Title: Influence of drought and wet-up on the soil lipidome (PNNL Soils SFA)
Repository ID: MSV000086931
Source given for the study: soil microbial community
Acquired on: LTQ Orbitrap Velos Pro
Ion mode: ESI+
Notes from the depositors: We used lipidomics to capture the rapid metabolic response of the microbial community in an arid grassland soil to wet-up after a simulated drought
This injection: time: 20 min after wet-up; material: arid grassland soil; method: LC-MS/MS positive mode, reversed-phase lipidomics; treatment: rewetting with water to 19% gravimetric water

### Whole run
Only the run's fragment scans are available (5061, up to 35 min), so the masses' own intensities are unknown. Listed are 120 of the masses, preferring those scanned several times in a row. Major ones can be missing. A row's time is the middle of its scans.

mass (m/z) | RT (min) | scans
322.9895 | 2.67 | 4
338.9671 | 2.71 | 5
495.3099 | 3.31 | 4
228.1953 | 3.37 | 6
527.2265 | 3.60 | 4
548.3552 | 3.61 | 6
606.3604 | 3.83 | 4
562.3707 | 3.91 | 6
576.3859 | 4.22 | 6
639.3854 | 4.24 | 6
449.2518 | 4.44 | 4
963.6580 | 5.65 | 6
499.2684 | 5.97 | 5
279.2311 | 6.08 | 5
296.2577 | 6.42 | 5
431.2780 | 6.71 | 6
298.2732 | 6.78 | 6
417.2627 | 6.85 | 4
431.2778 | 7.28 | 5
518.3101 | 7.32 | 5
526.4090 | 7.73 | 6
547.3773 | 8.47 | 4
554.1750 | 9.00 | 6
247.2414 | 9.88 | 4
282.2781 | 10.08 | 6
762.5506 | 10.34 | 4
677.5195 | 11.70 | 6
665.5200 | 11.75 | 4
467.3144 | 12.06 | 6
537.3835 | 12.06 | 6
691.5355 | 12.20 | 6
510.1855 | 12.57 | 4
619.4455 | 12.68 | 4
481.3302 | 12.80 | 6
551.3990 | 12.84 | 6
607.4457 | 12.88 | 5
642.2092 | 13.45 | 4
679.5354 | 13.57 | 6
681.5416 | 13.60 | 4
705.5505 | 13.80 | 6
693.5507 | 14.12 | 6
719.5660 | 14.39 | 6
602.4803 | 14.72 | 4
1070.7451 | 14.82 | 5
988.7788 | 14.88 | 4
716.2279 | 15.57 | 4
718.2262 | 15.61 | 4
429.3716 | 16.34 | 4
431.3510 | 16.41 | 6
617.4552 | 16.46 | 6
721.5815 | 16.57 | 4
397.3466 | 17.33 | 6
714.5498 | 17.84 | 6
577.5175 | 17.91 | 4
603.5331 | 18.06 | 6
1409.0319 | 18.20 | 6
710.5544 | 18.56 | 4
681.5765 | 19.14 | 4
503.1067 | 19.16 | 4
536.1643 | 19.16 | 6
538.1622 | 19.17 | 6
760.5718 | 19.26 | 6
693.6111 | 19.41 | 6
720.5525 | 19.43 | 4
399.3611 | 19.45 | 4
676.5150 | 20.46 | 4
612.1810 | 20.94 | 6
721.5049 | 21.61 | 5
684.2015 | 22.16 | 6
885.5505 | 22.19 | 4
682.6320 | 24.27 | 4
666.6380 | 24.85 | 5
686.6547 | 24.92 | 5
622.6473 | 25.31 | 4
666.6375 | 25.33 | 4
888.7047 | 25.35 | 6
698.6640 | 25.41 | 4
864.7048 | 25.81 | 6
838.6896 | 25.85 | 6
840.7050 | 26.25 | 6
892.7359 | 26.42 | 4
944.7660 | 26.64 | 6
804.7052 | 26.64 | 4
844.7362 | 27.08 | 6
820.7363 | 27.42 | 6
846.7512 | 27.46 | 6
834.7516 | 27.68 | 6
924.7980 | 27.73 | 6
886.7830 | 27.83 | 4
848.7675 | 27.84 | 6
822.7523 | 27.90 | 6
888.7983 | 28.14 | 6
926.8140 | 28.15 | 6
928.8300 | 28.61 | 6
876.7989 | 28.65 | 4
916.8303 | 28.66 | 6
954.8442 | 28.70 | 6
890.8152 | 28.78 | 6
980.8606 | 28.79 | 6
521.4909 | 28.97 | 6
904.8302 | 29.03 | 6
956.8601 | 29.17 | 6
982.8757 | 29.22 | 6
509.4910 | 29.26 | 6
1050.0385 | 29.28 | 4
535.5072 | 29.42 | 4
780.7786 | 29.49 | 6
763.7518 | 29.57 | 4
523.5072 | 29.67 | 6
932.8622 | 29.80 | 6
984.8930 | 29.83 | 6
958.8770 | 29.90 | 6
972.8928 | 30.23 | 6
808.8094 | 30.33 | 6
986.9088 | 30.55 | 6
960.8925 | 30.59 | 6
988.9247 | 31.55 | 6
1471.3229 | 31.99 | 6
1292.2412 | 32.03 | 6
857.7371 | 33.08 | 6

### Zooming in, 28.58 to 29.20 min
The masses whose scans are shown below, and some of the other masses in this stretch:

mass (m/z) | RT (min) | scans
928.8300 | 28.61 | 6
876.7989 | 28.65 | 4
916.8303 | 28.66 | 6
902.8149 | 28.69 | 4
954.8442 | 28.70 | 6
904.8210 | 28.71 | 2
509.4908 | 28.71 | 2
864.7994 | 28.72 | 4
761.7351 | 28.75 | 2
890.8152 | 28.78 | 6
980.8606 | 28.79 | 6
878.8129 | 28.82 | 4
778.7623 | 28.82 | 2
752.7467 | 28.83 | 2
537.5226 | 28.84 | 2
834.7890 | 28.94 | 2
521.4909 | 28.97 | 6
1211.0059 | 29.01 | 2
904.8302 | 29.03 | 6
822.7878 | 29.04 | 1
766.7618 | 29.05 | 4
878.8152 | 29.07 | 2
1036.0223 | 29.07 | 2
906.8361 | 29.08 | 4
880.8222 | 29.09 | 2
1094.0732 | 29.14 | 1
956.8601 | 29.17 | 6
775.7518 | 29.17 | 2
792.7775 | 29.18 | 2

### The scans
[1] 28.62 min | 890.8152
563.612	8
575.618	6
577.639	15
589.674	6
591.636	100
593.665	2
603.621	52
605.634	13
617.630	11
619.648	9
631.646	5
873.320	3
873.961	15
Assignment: Best ion formula, uncertain: C56H108NO6+. A better scan would help confirm this.

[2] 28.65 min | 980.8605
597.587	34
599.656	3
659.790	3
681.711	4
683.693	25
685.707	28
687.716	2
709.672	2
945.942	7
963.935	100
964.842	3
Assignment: Best ion formula, uncertain: C63H114NO6+. Much of the strong signal is not assigned to this ion.

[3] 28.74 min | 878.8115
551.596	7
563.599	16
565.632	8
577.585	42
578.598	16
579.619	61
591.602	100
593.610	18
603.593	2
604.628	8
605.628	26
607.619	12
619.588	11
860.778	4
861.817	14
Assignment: Best ion formula, uncertain: C55H108NO6+. A better scan would help confirm this.

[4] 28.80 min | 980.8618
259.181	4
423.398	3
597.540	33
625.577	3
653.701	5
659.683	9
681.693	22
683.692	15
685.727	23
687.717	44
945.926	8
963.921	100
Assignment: Best ion formula, uncertain: C63H114NO6+.

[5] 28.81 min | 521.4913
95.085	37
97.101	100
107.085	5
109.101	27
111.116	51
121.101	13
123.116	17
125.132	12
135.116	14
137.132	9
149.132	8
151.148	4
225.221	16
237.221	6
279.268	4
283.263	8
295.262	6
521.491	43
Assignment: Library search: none. Tentative formulas, best first: C34H65O3+ 0.89. If C34H65O3+: fragment formulas: 295.262 C19H35O2+, 283.263 C18H35O2+, 279.268 C19H35O+, 237.221 C16H29O+, 225.221 C15H29O+, 151.148 C11H19+, 149.132 C11H17+, 137.132 C10H17+, 135.116 C10H15+, 125.132 C9H17+, 123.116 C9H15+, 121.101 C9H13+, 111.116 C8H15+, 109.101 C8H13+, 107.085 C8H11+, 97.101 C7H13+, 95.085 C7H11+.

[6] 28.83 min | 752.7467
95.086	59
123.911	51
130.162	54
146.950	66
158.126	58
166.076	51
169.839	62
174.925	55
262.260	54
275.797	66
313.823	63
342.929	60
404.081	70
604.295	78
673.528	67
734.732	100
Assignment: Best ion formula, uncertain: C48H98NO4+.

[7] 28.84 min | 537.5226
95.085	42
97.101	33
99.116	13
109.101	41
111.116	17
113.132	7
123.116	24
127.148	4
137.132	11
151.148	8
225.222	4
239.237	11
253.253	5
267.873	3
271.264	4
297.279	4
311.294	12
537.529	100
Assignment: Best ion formula, uncertain: C35H69O3+. A better scan would help confirm this.
Annotated peaks:
- m/z 95.085 C7H11+
- m/z 97.101 C7H13+
- m/z 99.116 C7H15+
- m/z 109.101 C8H13+
- m/z 111.116 C8H15+
- m/z 113.132 C8H17+
- m/z 123.116 C9H15+
- m/z 127.148 C9H19+
- m/z 137.132 C10H17+
- m/z 151.148 C11H19+
- m/z 253.253 C17H33O+
- m/z 297.279 C19H37O2+
- m/z 311.294 C20H39O2+
- m/z 537.529 C35H69O3+ (precursor)

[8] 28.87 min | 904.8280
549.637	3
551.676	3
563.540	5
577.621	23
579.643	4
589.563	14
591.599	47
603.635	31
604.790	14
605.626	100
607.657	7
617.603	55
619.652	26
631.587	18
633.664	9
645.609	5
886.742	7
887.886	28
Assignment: Best ion formula, uncertain: C57H110NO6+.

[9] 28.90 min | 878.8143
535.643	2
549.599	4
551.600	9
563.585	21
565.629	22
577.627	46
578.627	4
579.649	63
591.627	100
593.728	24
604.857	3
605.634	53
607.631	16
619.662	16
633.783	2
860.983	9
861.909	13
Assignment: Best ion formula, uncertain: C55H108NO6+.

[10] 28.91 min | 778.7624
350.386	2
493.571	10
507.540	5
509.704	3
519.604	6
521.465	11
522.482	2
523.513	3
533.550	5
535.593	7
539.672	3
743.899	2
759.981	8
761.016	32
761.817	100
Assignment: Best ion formula, uncertain: C50H100NO4+. A better scan would help confirm this. Much of the strong signal is not assigned to this ion.

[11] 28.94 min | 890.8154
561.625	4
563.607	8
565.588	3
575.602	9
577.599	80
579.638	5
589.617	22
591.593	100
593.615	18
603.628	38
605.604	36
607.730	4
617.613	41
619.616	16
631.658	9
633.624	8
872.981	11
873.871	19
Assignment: Best ion formula, uncertain: C56H108NO6+.

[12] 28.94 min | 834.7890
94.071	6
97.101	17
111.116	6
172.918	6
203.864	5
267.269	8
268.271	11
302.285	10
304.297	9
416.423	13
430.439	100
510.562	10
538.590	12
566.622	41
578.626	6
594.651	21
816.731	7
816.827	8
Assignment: A weak lead: Cer 53:2;O4, C53H103NO5, [M+H]+.
Annotated peaks:
- m/z 97.101 C7H13+
- m/z 111.116 C8H15+
- m/z 416.423 C29H54N+
- m/z 430.439 C30H56N+
- m/z 538.590 C36H76NO+
- m/z 566.622 C38H80NO+

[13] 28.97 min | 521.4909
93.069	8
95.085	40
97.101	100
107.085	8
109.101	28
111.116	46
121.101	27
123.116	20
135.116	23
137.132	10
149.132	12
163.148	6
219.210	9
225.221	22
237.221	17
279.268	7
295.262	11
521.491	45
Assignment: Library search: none. Tentative formulas, best first: C34H65O3+ 0.89. If C34H65O3+: assigned ions: 295.262 C19H35O2+, 279.268 C19H35O+, 237.221 C16H29O+, 225.221 C15H29O+, 219.210 C16H27+, 163.148 C12H19+, 149.132 C11H17+, 137.132 C10H17+, 135.116 C10H15+, 123.116 C9H15+, 121.101 C9H13+, 111.116 C8H15+, 109.101 C8H13+, 107.085 C8H11+, 97.101 C7H13+, 95.085 C7H11+, 93.069 C7H9+.

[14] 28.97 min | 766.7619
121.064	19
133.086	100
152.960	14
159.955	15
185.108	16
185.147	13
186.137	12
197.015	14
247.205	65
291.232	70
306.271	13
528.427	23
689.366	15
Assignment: Best ion formula, uncertain: C49H100NO4+.
Annotated peaks:
- m/z 121.064 C8H9O+
- m/z 247.205 C17H27O+
- m/z 291.232 C19H31O2+

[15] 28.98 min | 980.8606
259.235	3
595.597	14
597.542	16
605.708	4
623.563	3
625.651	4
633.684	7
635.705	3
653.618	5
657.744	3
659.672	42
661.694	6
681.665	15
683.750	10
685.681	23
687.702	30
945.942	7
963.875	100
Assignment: Best ion formula, uncertain: C63H114NO6+.

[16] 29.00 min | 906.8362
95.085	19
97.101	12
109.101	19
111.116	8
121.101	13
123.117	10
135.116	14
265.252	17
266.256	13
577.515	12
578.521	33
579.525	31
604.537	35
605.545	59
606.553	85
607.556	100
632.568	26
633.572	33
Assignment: Best ion formula, uncertain: C57H110NO6+. The selected precursor is its M+2 isotope peak.

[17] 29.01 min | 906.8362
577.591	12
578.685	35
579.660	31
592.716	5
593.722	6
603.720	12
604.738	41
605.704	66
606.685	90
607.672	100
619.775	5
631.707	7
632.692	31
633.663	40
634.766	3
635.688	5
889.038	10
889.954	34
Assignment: Best ion formula, uncertain: C57H110NO6+. The selected precursor is its M+2 isotope peak.

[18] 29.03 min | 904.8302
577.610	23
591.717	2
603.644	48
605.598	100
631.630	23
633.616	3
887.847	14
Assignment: Best ion formula, uncertain: C57H110NO6+.

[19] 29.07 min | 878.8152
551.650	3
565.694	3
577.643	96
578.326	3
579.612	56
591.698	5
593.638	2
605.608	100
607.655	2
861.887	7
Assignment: Best ion formula, uncertain: C55H108NO6+. A better scan would help confirm this.

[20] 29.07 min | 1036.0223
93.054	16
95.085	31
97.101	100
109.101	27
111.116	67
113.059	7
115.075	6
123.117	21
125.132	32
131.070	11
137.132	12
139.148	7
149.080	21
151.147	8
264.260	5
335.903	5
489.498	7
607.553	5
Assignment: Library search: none. No confident formula. Small ions: 151.147 C11H19+, 139.148 C10H19+, 137.132 C10H17+, 125.132 C9H17+, 123.117 C9H15+, 111.116 C8H15+, 109.101 C8H13+, 97.101 C7H13+, 95.085 C7H11+, 93.054 C3H9O3+.

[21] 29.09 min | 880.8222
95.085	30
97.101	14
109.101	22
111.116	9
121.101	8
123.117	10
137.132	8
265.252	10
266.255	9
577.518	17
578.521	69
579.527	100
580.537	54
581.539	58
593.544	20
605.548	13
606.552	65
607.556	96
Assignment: The ion is C55H108NO6+. The selected precursor is its M+2 isotope peak.

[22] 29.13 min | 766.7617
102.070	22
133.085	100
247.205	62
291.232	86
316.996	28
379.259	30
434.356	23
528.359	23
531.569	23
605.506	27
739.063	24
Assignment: Best ion formula, uncertain: C49H100NO4+.
Annotated peaks:
- m/z 247.205 C17H27O+
- m/z 291.232 C19H31O2+

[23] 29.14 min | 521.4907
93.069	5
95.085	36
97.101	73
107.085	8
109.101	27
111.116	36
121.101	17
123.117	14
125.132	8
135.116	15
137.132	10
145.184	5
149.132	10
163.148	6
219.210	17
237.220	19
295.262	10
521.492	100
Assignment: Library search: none. Tentative formulas, best first: C34H65O3+ 0.86. If C34H65O3+: fragment formulas: 295.262 C19H35O2+, 237.220 C16H29O+, 219.210 C16H27+, 163.148 C12H19+, 149.132 C11H17+, 137.132 C10H17+, 135.116 C10H15+, 125.132 C9H17+, 123.117 C9H15+, 121.101 C9H13+, 111.116 C8H15+, 109.101 C8H13+, 107.085 C8H11+, 97.101 C7H13+, 95.085 C7H11+, 93.069 C7H9+.

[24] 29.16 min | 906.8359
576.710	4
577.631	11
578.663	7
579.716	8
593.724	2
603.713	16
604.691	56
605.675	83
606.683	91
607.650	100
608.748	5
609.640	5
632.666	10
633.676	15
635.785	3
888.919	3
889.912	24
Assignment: Best ion formula, uncertain: C57H110NO6+. The selected precursor is its M+2 isotope peak.

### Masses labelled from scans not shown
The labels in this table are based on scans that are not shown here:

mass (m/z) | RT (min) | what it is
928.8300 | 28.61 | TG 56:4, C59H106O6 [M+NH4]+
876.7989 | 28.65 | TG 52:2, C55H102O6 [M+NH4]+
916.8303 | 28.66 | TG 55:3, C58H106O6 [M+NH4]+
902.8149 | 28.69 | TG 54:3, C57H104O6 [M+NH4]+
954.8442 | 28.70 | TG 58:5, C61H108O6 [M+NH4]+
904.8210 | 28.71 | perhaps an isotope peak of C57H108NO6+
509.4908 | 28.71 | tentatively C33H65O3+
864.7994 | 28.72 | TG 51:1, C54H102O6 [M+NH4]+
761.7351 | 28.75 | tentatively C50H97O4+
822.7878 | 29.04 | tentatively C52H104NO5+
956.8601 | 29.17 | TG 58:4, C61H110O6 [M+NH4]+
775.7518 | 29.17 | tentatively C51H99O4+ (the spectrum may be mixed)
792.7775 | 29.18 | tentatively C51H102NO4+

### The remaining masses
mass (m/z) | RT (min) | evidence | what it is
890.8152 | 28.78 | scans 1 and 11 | tentatively C56H108NO6+
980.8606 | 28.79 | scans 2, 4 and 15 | tentatively C63H114NO6+ (the spectrum may be mixed)
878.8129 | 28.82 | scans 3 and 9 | tentatively C55H108NO6+
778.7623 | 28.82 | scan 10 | tentatively C50H100NO4+ (the spectrum may be mixed)
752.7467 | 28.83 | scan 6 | tentatively C48H98NO4+
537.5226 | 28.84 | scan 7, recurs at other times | tentatively C35H69O3+ (perhaps background, or a peak's tail)
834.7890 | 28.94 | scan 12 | tentatively Cer 53:2;O4, C53H103NO5 [M+H]+
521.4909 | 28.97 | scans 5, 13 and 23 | unknown
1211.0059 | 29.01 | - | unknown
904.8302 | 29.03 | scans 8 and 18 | tentatively C57H110NO6+
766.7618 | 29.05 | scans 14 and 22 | tentatively C49H100NO4+
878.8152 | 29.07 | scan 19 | tentatively C55H108NO6+
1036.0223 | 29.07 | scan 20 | unknown
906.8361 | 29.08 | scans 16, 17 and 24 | perhaps an isotope peak of C57H110NO6+
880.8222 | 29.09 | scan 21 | perhaps an isotope peak of C55H108NO6+
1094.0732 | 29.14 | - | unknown